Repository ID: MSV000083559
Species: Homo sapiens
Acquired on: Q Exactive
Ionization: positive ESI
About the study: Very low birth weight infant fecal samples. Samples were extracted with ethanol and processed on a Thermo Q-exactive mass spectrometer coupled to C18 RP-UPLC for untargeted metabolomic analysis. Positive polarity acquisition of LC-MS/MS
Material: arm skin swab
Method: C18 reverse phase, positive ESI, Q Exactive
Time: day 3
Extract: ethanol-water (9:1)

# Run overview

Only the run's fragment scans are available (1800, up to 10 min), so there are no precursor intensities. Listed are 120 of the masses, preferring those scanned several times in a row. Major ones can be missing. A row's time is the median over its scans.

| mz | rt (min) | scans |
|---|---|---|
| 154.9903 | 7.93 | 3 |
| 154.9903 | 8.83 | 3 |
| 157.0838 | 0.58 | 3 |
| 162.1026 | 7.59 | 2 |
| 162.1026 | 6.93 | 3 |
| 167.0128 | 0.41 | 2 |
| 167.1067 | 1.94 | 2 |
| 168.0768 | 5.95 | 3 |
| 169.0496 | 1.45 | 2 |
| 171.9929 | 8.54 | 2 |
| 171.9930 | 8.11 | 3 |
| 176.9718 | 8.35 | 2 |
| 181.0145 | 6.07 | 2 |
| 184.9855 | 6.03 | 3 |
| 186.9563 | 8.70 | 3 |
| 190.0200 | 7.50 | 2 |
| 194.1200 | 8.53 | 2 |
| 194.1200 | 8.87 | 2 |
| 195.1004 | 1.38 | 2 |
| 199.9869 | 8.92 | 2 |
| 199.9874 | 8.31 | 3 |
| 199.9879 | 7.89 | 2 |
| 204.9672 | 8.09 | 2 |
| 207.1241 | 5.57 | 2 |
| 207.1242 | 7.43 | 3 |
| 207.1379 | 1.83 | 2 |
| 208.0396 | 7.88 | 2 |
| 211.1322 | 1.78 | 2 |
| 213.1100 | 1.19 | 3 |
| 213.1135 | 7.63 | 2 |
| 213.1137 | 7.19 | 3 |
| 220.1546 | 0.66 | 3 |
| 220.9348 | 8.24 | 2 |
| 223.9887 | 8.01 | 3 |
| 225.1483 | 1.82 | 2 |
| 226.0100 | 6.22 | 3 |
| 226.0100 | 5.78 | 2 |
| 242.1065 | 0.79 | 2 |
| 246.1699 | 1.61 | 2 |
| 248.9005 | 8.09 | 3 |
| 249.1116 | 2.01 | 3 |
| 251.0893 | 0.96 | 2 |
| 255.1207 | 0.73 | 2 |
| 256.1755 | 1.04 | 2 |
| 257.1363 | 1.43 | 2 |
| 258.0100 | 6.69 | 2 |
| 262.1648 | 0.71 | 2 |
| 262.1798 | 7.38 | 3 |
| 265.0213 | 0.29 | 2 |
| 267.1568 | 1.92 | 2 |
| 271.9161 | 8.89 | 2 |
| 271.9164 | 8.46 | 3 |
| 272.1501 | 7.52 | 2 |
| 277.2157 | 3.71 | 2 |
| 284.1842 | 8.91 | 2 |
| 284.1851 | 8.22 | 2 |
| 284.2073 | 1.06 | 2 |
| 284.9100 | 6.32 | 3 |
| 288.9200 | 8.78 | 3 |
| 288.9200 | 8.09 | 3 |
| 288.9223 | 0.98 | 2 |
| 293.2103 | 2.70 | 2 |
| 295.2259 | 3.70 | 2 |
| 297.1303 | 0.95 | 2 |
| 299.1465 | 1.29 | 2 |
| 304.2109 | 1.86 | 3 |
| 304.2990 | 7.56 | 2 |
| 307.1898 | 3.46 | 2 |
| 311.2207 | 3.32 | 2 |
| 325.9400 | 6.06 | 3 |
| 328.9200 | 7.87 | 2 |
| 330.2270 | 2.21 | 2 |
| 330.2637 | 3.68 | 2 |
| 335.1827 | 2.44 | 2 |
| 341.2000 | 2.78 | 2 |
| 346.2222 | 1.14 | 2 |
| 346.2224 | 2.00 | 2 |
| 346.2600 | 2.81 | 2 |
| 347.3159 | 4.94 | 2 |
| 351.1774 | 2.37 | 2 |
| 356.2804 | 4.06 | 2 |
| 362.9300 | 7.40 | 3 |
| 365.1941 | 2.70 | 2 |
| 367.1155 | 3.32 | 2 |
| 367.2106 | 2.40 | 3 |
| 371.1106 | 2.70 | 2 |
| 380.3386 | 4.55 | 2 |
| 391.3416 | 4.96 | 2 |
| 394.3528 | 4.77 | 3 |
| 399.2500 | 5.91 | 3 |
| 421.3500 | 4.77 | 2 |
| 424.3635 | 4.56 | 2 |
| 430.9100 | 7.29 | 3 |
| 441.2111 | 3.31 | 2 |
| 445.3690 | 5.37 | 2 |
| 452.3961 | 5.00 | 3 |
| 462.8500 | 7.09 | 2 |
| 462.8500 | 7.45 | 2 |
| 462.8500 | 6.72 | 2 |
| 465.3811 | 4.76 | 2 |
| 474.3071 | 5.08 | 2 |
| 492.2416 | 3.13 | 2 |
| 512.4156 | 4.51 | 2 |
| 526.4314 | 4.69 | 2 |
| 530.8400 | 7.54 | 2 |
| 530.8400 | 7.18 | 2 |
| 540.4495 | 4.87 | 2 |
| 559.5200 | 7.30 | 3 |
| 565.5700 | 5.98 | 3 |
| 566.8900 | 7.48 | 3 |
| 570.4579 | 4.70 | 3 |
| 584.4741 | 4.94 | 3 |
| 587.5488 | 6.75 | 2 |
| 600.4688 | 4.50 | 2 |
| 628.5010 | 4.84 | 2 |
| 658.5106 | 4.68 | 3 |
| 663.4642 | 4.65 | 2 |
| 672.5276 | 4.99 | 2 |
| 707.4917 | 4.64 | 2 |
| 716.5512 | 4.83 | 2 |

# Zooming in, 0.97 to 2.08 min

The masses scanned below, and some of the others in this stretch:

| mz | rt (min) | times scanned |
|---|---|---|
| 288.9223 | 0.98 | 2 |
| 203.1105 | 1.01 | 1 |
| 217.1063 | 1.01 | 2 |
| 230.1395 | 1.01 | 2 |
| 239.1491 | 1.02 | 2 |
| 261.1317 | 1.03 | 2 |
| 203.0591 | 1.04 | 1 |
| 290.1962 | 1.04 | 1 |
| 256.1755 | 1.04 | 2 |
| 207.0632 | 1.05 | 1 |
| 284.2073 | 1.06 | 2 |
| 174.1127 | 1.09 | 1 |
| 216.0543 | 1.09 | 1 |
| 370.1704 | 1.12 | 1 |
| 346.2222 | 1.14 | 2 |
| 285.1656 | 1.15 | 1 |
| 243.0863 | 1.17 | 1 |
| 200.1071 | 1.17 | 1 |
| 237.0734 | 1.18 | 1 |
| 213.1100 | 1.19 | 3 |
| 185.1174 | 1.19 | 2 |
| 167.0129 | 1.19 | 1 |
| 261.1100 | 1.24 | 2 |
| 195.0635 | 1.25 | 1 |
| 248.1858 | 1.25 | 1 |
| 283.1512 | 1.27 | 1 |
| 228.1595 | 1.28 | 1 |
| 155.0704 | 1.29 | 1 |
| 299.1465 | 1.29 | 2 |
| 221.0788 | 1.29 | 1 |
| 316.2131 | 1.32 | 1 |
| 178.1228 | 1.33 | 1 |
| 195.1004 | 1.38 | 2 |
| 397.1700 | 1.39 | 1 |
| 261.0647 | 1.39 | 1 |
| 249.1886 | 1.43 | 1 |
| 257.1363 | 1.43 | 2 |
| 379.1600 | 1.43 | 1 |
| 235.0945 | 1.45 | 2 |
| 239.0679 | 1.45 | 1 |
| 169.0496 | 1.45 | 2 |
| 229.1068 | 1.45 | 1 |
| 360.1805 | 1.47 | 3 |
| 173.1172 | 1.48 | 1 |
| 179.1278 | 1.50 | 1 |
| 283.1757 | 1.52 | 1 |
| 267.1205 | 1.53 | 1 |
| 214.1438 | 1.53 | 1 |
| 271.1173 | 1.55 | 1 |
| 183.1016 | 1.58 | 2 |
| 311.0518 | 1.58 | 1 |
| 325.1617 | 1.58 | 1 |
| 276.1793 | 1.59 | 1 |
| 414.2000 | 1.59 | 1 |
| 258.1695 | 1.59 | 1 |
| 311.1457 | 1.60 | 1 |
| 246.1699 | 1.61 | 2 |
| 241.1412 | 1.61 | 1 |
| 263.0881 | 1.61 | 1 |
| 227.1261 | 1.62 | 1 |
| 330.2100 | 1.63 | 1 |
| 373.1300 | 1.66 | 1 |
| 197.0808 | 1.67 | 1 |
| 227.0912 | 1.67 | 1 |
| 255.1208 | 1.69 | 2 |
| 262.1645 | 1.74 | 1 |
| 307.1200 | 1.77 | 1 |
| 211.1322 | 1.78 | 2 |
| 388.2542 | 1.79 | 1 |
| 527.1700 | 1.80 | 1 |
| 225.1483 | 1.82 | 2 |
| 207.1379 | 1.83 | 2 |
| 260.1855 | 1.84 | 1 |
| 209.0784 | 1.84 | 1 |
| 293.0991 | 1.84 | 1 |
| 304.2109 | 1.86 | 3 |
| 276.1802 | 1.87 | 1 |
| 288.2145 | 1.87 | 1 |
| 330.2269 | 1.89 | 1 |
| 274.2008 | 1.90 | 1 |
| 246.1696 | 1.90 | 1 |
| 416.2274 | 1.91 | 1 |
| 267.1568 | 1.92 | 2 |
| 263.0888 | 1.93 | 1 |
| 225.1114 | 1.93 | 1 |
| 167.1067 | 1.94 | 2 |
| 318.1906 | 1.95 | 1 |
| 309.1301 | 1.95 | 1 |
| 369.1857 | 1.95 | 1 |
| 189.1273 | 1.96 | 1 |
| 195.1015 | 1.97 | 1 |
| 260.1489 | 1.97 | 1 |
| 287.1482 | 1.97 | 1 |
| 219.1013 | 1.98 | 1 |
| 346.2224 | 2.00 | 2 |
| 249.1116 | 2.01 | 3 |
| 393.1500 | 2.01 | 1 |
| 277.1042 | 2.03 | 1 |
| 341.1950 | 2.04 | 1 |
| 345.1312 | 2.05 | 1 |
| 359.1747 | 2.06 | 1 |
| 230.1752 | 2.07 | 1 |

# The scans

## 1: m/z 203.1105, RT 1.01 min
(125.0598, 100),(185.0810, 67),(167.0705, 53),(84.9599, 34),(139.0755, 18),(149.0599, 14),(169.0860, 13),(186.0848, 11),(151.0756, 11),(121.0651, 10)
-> Tentative composition C9H16NO4+. The selected precursor is its M+1 isotope peak.

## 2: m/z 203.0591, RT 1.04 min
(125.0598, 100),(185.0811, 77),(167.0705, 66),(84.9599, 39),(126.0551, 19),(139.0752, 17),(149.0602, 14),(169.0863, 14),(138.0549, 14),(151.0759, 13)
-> Unknown.

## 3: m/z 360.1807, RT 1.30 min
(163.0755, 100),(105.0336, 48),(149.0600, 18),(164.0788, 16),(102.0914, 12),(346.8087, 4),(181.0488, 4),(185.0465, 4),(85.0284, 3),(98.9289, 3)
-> [M+NH4]+ of C20H22O5; best candidate, uncertain: Di(propylene glycol) dibenzoate, CC(COCC(C)OC(=O)c1ccccc1)OC(=O)c1ccccc1.
Peaks:
105.0336 C7H5O+
149.0600 C9H9O2+
163.0755 C10H11O2+
Chance of each structure for C20H22O5 [M+NH4]+:
Di(propylene glycol) dibenzoate, CC(COCC(C)OC(=O)c1ccccc1)OC(=O)c1ccccc1 0.61
2-(2-benzoyloxypropoxy)propyl benzoate, CC(COC(=O)c1ccccc1)OCC(C)OC(=O)c1ccccc1 0.14
2-(1-benzoyloxypropan-2-yloxy)propyl benzoate, CC(COC(=O)c1ccccc1)OC(C)COC(=O)c1ccccc1 0.06
3-(3-benzoyloxypropoxy)propyl benzoate, O=C(OCCCOCCCOC(=O)c1ccccc1)c1ccccc1 0.04
something else 0.15

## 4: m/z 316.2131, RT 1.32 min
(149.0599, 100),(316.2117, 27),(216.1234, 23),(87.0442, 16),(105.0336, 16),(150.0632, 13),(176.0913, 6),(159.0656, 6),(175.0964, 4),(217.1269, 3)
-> Likely formula C16H29NO5 ([M+H]+, ion C16H30NO5+). A better scan would help confirm this.
Peaks:
87.0442 C4H7O2+
105.0336 C7H5O+
149.0599 C9H9O2+
159.0656 C7H11O4+
176.0913 C7H14NO4+
216.1234 C10H18NO4+
316.2117 C16H30NO5+ (precursor)
Chance of each structure for C16H29NO5 [M+H]+:
COC(=O)CCC(=O)OCCN1C(C)(C)CC(O)CC1(C)C 0.35
C=C(CC(=O)OC)OOCCN1C(C)(C)CC(O)CC1(C)C 0.04
something else 0.61

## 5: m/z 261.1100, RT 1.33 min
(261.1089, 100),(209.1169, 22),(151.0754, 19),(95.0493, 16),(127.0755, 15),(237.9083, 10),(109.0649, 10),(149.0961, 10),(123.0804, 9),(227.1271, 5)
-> Tentative composition C13H18NaO4+. A better scan would help confirm this.
Peaks:
95.0493 C6H7O+
109.0649 C7H9O+
123.0804 C8H11O+
127.0755 C7H11O2+
149.0961 C10H13O+
151.0754 C9H11O2+
209.1169 C12H17O3+ (loss of CHNaO)
261.1089 C13H18NaO4+ (precursor)

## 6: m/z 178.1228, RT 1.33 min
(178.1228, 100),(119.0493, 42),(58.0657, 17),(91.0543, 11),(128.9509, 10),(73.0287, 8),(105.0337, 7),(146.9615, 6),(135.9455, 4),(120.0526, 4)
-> Likely formula C11H16NO ([M]+, ion C11H16NO+).
Peaks:
58.0657 C3H8N+
91.0543 C7H7+ (loss of C4H9NO)
105.0337 C7H5O+ (loss of C4H11N)
119.0493 C8H7O+ (loss of C3H9N)
178.1228 C11H16NO+ (precursor)
Chance of each structure for C11H16NO [M]+:
trimethyl(phenacyl)azanium, C[N+](C)(C)CC(=O)c1ccccc1 0.51
something else 0.49

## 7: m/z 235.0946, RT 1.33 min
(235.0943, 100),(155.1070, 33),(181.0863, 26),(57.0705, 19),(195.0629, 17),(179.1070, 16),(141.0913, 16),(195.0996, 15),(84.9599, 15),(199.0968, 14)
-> Tentative composition C11H16NaO4+. A better scan would help confirm this.
Peaks:
57.0705 C4H9+
141.0913 C8H13O2+ (loss of C3H3NaO2)
155.1070 C9H15O2+ (loss of C2HNaO2)
181.0863 C10H13O3+ (loss of CH3NaO)
195.0629 C8H12NaO4+ (loss of C3H4)
199.0968 C10H15O4+ (loss of CHNa)
235.0943 C11H16NaO4+ (precursor)

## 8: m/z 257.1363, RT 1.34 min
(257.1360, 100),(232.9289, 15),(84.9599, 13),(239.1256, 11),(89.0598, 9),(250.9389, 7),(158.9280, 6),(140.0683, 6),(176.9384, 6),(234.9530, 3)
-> Precursor loses H2O to 239.1256. Fragments with one fitting formula: 89.0598 C4H9O2+. Often a marker: 89.0598 (polyethylene glycol unit); isomers are possible.

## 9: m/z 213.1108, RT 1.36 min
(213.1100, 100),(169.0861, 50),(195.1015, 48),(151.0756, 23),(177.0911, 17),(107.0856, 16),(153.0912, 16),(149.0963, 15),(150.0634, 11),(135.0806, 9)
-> Precursor loses H2O to 195.1015. Ranked ion formulas (unconfirmed): C11H17O4+ 0.84. Under C11H17O4+: assigned ions: 195.1015 C11H15O3+, 177.0911 C11H13O2+, 169.0861 C9H13O3+, 153.0912 C9H13O2+, 151.0756 C9H11O2+, 149.0963 C10H13O+, 135.0806 C9H11O+, 107.0856 C8H11+.

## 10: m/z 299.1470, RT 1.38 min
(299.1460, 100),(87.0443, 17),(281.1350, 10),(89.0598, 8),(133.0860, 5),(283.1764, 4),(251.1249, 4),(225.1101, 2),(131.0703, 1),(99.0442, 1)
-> Likely formula C13H24O6 ([M+Na]+, ion C13H24NaO6+). A better scan would help confirm this.
Peaks:
87.0443 C4H7O2+
89.0598 C4H9O2+
99.0442 C5H7O2+
131.0703 C6H11O3+
133.0860 C6H13O3+
225.1101 C10H18NaO4+ (loss of C3H6O2)
251.1249 C12H20NaO4+ (loss of CH4O2)
281.1350 C13H22NaO5+ (loss of H2O)
299.1460 C13H24NaO6+ (precursor)

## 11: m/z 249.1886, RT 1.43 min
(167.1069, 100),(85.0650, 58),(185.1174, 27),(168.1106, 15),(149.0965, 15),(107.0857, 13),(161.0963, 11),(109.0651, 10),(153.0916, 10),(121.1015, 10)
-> Unknown.

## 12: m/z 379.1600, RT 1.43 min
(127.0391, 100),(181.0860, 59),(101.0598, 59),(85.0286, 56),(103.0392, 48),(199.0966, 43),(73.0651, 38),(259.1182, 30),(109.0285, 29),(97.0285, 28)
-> Likely formula C16H26O10 ([M+H]+, ion C16H27O10+).
Peaks:
73.0651 C4H9O+
85.0286 C4H5O2+
97.0285 C5H5O2+
101.0598 C5H9O2+
103.0392 C4H7O3+
109.0285 C6H5O2+
127.0391 C6H7O3+
181.0860 C10H13O3+
199.0966 C10H15O4+
259.1182 C12H19O6+

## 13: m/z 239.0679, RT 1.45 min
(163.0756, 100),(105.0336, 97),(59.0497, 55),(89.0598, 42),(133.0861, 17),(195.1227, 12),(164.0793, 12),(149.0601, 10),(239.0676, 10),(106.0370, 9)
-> Fragments with one fitting formula: 89.0598 C4H9O2+, 59.0497 C3H7O+. Often a marker: 89.0598 (polyethylene glycol unit); isomers are possible.

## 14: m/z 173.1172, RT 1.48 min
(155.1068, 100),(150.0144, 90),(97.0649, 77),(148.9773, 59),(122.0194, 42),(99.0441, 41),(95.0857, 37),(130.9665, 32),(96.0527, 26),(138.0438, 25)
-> Likely formula C9H16O3 ([M+H]+, ion C9H17O3+).
Peaks:
95.0857 C7H11+ (loss of C2H6O3)
97.0649 C6H9O+ (loss of C3H8O2)
99.0441 C5H7O2+ (loss of C4H10O)
155.1068 C9H15O2+ (loss of H2O)

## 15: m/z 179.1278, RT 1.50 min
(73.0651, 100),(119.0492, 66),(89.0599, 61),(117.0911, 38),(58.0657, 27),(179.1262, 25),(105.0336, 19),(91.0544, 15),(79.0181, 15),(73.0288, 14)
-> Tentatively 2-[2-(2-Ethoxyethoxy)ethoxy]ethanol, CCOCCOCCOCCO or a related isomer (C8H18O4, [M+H]+). Class: Organooxygen compounds.
Peaks:
73.0288 C3H5O2+
73.0651 C4H9O+
89.0599 C4H9O2+ (loss of C4H10O2)
91.0544 C7H7+
117.0911 C6H13O2+ (loss of C2H6O2)
179.1262 C8H19O4+ (precursor)
Chance of each structure for C8H18O4 [M+H]+:
2-[2-(2-Ethoxyethoxy)ethoxy]ethanol, CCOCCOCCOCCO 0.41
something else 0.59

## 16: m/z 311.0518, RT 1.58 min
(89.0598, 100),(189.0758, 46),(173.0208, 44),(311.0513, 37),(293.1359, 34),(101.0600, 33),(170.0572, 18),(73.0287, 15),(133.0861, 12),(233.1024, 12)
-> Ion formula C15H12NaO6+; adduct and structure open. This ion alone may not settle the call.

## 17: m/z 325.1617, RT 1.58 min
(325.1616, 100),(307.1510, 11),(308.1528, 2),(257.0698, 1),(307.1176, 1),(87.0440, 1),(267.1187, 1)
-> Likely formula C15H26O6 ([M+Na]+, ion C15H26NaO6+).
Peaks:
87.0440 C4H7O2+
267.1187 C12H20NaO5+ (loss of C3H6O)
307.1510 C15H24NaO5+ (loss of H2O)
325.1616 C15H26NaO6+ (precursor)

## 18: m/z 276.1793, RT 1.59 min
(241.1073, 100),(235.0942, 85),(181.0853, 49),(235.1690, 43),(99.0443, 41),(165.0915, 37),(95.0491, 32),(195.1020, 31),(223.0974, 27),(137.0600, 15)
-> Tentative composition C13H26NO5+. A better scan would help confirm this.
Peaks:
95.0491 C6H7O+
99.0443 C5H7O2+
137.0600 C8H9O2+
165.0915 C10H13O2+
181.0853 C10H13O3+
195.1020 C11H15O3+
Chance of each structure for C13H25NO5 [M+H]+:
CCCCOCC(=O)OC(CC(=O)[O-])C[N+](C)(C)C (in silico) 0.14
something else 0.86

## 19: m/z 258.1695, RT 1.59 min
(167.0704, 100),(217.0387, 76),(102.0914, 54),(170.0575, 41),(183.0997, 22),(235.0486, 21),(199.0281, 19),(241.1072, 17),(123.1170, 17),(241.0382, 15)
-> Tentative composition C13H24NO4+. A better scan would help confirm this. Much of the strong signal is not assigned to this ion.

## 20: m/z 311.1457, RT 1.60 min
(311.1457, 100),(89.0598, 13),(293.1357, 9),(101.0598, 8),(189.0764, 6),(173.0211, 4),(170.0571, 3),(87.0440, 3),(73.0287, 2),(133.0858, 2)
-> Tentative composition C14H24NaO6+. A better scan would help confirm this.
Peaks:
73.0287 C3H5O2+
87.0440 C4H7O2+
89.0598 C4H9O2+
101.0598 C5H9O2+
133.0858 C6H13O3+
170.0571 C8H10O4+•
189.0764 C8H13O5+
293.1357 C14H22NaO5+ (loss of H2O)
311.1457 C14H24NaO6+ (precursor)

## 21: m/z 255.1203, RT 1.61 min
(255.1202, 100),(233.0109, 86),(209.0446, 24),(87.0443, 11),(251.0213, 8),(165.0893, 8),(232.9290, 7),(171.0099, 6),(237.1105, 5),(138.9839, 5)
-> Tentative composition C11H20NaO5+. A better scan would help confirm this.

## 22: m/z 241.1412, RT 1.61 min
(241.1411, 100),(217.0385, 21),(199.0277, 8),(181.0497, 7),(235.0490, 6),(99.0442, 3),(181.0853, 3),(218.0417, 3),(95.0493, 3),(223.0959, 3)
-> Tentative composition C11H22NaO4+. This ion alone may not settle the call.

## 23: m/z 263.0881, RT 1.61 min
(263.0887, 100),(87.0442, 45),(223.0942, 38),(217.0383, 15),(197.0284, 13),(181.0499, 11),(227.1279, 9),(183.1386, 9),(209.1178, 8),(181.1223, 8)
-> Likely formula C12H16O5 ([M+Na]+, ion C12H16NaO5+).
Peaks:
87.0442 C4H7O2+
181.0499 C9H9O4+ (loss of C3H7NaO)
263.0887 C12H16NaO5+ (precursor)

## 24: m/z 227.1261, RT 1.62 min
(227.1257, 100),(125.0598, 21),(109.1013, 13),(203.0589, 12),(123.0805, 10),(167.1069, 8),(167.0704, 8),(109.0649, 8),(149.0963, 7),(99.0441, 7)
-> Fragments with one fitting formula: 109.1013 C8H13+.

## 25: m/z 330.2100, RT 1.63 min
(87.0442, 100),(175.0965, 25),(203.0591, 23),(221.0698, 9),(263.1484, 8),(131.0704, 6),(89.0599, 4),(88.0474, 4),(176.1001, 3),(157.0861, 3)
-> Fragments with one fitting formula: 87.0442 C4H7O2+. Ranked ion formulas (unconfirmed): C17H32NO3S+ 0.14.

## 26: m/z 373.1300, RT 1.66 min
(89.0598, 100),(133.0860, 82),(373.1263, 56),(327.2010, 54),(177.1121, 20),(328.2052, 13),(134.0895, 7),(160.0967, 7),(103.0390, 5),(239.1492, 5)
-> Fragments with one fitting formula: 103.0390 C4H7O3+, 89.0598 C4H9O2+. Often a marker: 89.0598 (polyethylene glycol unit); isomers are possible.

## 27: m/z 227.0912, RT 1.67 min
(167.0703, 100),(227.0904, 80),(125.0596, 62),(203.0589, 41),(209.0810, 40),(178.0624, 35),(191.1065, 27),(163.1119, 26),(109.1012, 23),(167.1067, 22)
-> Likely formula C11H14O5 ([M+H]+, ion C11H15O5+).
Peaks:
109.1012 C8H13+
125.0596 C7H9O2+
167.0703 C9H11O3+ (loss of C2H4O2)
178.0624 C10H10O3+•
209.0810 C11H13O4+ (loss of H2O)
227.0904 C11H15O5+ (precursor)

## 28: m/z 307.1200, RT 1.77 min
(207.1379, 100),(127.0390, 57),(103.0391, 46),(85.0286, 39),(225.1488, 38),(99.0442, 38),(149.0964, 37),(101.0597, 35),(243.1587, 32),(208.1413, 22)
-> Fragments with one fitting formula: 103.0391 C4H7O3+, 85.0286 C4H5O2+. Ranked ion formulas (unconfirmed): C13H23O6S+ 0.15.

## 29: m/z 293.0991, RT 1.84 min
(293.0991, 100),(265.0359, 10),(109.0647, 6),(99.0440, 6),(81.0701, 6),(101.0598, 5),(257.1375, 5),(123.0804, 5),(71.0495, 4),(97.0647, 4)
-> Likely formula C13H18O6 ([M+Na]+, ion C13H18NaO6+). This ion alone may not settle the call.
Peaks:
71.0495 C4H7O+
81.0701 C6H9+
97.0647 C6H9O+
99.0440 C5H7O2+
101.0598 C5H9O2+
109.0647 C7H9O+
123.0804 C8H11O+
293.0991 C13H18NaO6+ (precursor)

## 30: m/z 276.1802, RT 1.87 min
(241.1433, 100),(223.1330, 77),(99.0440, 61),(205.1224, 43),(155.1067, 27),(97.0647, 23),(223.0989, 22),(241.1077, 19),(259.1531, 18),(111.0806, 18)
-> Likely formula C13H22O5 ([M+NH4]+, ion C13H26NO5+).
Peaks:
97.0647 C6H9O+
99.0440 C5H7O2+
111.0806 C7H11O+
155.1067 C9H15O2+
205.1224 C13H17O2+
223.1330 C13H19O3+ (loss of 2 H2O + NH3)
241.1433 C13H21O4+ (loss of H2O + NH3)
259.1531 C13H23O5+ (loss of NH3)

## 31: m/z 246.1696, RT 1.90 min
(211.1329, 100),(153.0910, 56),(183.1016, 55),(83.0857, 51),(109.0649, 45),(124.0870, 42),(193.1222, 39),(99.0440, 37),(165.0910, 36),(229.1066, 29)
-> Likely formula C12H20O4 ([M+NH4]+, ion C12H24NO4+).
Peaks:
83.0857 C6H11+
99.0440 C5H7O2+
109.0649 C7H9O+
153.0910 C9H13O2+
165.0910 C10H13O2+
183.1016 C10H15O3+
193.1222 C12H17O2+ (loss of 2 H2O + NH3)
211.1329 C12H19O3+ (loss of H2O + NH3)
Chance of each structure for C12H20O4 [M+NH4]+:
CC(=O)CCC(=O)CCCCCCC(=O)O (in silico) 0.06
3-(5,6-dihydroxyheptyl)-4-methyl-2H-furan-5-one, CC1=C(CCCCC(O)C(C)O)COC1=O 0.04
something else 0.90

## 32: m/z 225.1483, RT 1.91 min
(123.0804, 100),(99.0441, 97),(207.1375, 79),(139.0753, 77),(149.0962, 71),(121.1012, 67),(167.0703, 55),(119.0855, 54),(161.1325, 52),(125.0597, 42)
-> Ion formula C13H21O3+; adduct and structure open.
Peaks:
99.0441 C5H7O2+
119.0855 C9H11+
121.1012 C9H13+
123.0804 C8H11O+
125.0597 C7H9O2+
139.0753 C8H11O2+ (loss of C5H10O)
149.0962 C10H13O+ (loss of C3H8O2)
161.1325 C12H17+ (loss of CH2O2 + H2O)
167.0703 C9H11O3+ (loss of C4H10)
207.1375 C13H19O2+ (loss of H2O)

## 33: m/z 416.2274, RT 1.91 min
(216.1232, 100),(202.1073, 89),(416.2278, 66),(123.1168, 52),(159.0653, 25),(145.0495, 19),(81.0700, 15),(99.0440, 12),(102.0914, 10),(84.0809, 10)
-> Likely formula C20H33NO8 ([M+H]+, ion C20H34NO8+).
Peaks:
81.0700 C6H9+
84.0809 C5H10N+
99.0440 C5H7O2+
102.0914 C5H12NO+
123.1168 C9H15+
145.0495 C6H9O4+
159.0653 C7H11O4+
202.1073 C9H16NO4+
216.1232 C10H18NO4+
416.2278 C20H34NO8+ (precursor)

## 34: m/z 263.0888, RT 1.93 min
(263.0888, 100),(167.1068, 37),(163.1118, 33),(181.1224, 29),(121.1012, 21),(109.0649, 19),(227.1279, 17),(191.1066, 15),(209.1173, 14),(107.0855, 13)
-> Likely formula C12H16O5 ([M+Na]+, ion C12H16NaO5+). Class: Benzene and substituted derivatives. This ion alone may not settle the call.
Peaks:
107.0855 C8H11+
109.0649 C7H9O+
121.1012 C9H13+
167.1068 C10H15O2+ (loss of C2HNaO3)
263.0888 C12H16NaO5+ (precursor)

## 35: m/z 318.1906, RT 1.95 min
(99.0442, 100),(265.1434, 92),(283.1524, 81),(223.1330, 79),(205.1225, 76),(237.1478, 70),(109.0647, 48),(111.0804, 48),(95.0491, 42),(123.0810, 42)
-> Ion formula C15H28NO6+; adduct and structure open.
Peaks:
95.0491 C6H7O+
99.0442 C5H7O2+
109.0647 C7H9O+
111.0804 C7H11O+
123.0810 C8H11O+
205.1225 C13H17O2+
223.1330 C13H19O3+
237.1478 C14H21O3+
265.1434 C15H21O4+ (loss of 2 H2O + NH3)
283.1524 C15H23O5+ (loss of H2O + NH3)

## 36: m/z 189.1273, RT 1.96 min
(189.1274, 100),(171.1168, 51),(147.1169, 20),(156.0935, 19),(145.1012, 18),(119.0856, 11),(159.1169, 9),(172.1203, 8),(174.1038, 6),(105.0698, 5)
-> Ion formula C13H17O+; adduct and structure open.
Peaks:
105.0698 C8H9+ (loss of C5H8O)
119.0856 C9H11+ (loss of C4H6O)
145.1012 C11H13+ (loss of C2H4O)
147.1169 C11H15+ (loss of C2H2O)
156.0935 C12H12+•
159.1169 C12H15+ (loss of CH2O)
171.1168 C13H15+ (loss of H2O)
174.1038 C12H14O+•
189.1274 C13H17O+ (precursor)

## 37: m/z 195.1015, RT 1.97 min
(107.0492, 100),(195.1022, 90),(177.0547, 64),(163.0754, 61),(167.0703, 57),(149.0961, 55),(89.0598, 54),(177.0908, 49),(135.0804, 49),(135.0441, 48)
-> Ion formula C11H15O3+; adduct and structure open.
Peaks:
107.0492 C7H7O+ (loss of C4H8O2)
135.0441 C8H7O2+ (loss of C3H8O)
135.0804 C9H11O+ (loss of C2H4O2)
149.0961 C10H13O+ (loss of CH2O2)
163.0754 C10H11O2+ (loss of CH4O)
167.0703 C9H11O3+ (loss of C2H4)
177.0908 C11H13O2+ (loss of H2O)
195.1022 C11H15O3+ (precursor)

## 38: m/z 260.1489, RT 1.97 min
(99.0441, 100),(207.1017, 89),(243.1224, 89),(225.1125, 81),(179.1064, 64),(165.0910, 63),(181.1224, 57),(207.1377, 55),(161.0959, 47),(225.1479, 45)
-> Ion formula C12H22NO5+; adduct and structure open.
Peaks:
99.0441 C5H7O2+
161.0959 C11H13O+
165.0910 C10H13O2+
179.1064 C11H15O2+
181.1224 C11H17O2+ (loss of CH5NO3)
207.1017 C12H15O3+ (loss of 2 H2O + NH3)
225.1125 C12H17O4+ (loss of H2O + NH3)
243.1224 C12H19O5+ (loss of NH3)

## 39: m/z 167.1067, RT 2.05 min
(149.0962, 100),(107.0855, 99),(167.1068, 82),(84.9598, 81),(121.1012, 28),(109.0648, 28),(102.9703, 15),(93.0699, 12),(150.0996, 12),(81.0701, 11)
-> Ion formula C10H15O2+; adduct and structure open. May be an in-source fragment.
Peaks:
81.0701 C6H9+ (loss of C4H6O2)
93.0699 C7H9+ (loss of C3H6O2)
107.0855 C8H11+ (loss of C2H4O2)
109.0648 C7H9O+ (loss of C3H6O)
121.1012 C9H13+ (loss of CH2O2)
149.0962 C10H13O+ (loss of H2O)
167.1068 C10H15O2+ (precursor)

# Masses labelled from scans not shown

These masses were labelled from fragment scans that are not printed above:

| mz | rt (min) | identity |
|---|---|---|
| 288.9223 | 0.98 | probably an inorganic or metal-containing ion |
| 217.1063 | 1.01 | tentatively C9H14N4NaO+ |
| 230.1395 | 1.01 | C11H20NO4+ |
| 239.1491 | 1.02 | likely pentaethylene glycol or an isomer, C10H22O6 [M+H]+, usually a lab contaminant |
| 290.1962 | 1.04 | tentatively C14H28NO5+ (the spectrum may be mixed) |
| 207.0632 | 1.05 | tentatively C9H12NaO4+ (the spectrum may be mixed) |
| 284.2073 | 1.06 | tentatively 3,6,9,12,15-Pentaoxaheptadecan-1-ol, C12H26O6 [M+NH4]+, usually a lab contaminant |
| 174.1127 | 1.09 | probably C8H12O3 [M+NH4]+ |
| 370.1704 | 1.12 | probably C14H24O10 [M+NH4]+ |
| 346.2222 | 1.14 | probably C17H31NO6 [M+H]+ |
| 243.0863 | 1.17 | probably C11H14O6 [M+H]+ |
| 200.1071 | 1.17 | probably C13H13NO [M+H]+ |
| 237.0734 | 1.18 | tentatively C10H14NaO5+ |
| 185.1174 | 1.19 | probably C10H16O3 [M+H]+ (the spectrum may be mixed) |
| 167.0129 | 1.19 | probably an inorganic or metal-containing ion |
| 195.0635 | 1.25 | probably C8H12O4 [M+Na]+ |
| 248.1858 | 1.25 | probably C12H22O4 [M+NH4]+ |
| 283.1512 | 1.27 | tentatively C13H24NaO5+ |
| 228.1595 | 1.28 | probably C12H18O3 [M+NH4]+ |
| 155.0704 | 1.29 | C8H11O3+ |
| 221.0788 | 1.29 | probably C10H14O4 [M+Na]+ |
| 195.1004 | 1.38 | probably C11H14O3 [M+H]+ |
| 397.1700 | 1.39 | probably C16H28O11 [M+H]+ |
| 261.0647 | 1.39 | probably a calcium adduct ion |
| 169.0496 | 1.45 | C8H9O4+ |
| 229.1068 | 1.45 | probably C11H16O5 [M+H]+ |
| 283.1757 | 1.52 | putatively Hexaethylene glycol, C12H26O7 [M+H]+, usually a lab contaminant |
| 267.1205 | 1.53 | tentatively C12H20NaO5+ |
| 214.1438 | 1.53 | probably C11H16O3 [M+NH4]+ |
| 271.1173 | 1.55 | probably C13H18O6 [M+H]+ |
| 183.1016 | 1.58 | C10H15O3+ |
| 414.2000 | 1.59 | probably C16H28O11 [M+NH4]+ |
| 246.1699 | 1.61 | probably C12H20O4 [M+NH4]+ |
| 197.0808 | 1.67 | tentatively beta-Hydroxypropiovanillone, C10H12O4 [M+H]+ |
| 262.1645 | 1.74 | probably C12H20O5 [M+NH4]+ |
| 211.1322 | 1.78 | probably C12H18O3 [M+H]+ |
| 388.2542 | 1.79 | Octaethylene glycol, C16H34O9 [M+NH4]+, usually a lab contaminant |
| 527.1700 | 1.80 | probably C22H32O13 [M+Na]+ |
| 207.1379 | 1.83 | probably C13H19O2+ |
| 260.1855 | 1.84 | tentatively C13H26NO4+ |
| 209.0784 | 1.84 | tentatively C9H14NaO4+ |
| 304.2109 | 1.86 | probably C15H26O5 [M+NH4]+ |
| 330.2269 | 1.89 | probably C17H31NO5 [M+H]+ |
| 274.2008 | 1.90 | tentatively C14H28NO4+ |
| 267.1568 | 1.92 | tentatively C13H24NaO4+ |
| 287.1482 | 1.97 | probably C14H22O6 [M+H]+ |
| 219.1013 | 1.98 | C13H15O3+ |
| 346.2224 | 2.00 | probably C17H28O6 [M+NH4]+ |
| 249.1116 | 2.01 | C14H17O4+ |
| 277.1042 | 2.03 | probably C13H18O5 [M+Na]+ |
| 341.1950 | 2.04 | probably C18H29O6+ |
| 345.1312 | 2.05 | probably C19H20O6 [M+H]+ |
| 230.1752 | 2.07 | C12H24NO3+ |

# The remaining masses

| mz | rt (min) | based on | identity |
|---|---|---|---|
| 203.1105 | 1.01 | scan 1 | perhaps an isotope peak of C9H16NO4+ |
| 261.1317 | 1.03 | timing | probably [M+Na]+ of the molecule that gives 239.1491 (likely pentaethylene glycol or an isomer), usually a lab contaminant |
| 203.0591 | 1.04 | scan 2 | unknown |
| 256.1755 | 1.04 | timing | probably [M+NH4]+ of the molecule that gives 239.1491 (likely pentaethylene glycol or an isomer), usually a lab contaminant |
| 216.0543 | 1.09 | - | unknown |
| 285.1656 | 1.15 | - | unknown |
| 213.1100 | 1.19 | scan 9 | unknown |
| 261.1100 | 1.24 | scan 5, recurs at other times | tentatively C13H18NaO4+ (perhaps background, or a peak's tail) |
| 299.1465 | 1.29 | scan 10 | probably C13H24O6 [M+Na]+ |
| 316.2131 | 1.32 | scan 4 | probably C16H29NO5 [M+H]+ |
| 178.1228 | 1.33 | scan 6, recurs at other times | probably C11H16NO [M]+ (perhaps background, or a peak's tail) |
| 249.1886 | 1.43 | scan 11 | unknown |
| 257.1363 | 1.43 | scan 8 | unknown |
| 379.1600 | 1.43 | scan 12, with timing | probably [M+H-H2O]+ of the molecule that gives 397.1700 (C16H28O11) |
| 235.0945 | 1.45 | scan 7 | tentatively C11H16NaO4+ |
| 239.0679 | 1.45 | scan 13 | unknown |
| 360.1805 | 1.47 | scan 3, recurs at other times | tentatively Di(propylene glycol) dibenzoate, C20H22O5 [M+NH4]+, usually a lab contaminant (perhaps background, or a peak's tail) |
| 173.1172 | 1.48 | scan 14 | probably C9H16O3 [M+H]+ |
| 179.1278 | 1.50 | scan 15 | tentatively 2-[2-(2-Ethoxyethoxy)ethoxy]ethanol or an isomer, C8H18O4 [M+H]+, usually a lab contaminant |
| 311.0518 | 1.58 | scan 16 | probably C15H12NaO6+ |
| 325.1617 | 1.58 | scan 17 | probably C15H26O6 [M+Na]+ |
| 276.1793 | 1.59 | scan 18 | tentatively C13H26NO5+ |
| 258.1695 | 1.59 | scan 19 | tentatively C13H24NO4+ (the spectrum may be mixed) |
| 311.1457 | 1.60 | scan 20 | tentatively C14H24NaO6+ |
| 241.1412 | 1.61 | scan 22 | tentatively C11H22NaO4+ |
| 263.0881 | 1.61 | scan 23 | probably C12H16O5 [M+Na]+ |
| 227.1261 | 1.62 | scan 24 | unknown |
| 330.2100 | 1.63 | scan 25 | unknown |
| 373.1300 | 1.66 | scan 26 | unknown |
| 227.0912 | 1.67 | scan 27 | probably C11H14O5 [M+H]+ |
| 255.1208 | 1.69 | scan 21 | tentatively C11H20NaO5+ |
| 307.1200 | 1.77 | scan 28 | unknown |
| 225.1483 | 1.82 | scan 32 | C13H21O3+ |
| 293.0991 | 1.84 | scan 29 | probably C13H18O6 [M+Na]+ |
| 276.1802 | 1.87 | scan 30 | probably C13H22O5 [M+NH4]+ |
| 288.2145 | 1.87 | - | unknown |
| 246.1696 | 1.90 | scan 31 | probably C12H20O4 [M+NH4]+ |
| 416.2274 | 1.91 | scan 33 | probably C20H33NO8 [M+H]+ |
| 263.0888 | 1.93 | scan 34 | probably C12H16O5 [M+Na]+ |
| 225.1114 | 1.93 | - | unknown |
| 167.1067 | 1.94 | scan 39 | C10H15O2+ |
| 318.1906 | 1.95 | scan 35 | C15H28NO6+ |
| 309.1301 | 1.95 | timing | probably [M+Na]+ of the molecule that gives 287.1482 (C14H22O6) |
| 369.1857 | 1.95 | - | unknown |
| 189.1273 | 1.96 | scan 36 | C13H17O+ |
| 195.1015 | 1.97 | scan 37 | C11H15O3+ |
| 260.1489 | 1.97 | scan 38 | C12H22NO5+ |
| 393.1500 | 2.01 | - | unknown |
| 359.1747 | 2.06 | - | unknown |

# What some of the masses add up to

- At 1.02 min, 3 masses probably come from one molecule, likely pentaethylene glycol or an isomer (C10H22O6), usually a lab contaminant: 239.1491 [M+H]+, 261.1317 [M+Na]+ and 256.1755 [M+NH4]+.
- At 1.39 min, 2 masses probably come from one molecule, C16H28O11: 397.1700 [M+H]+ and 379.1600 [M+H-H2O]+.
- At 1.97 min, 2 masses probably come from one molecule, C14H22O6: 287.1482 [M+H]+ and 309.1301 [M+Na]+.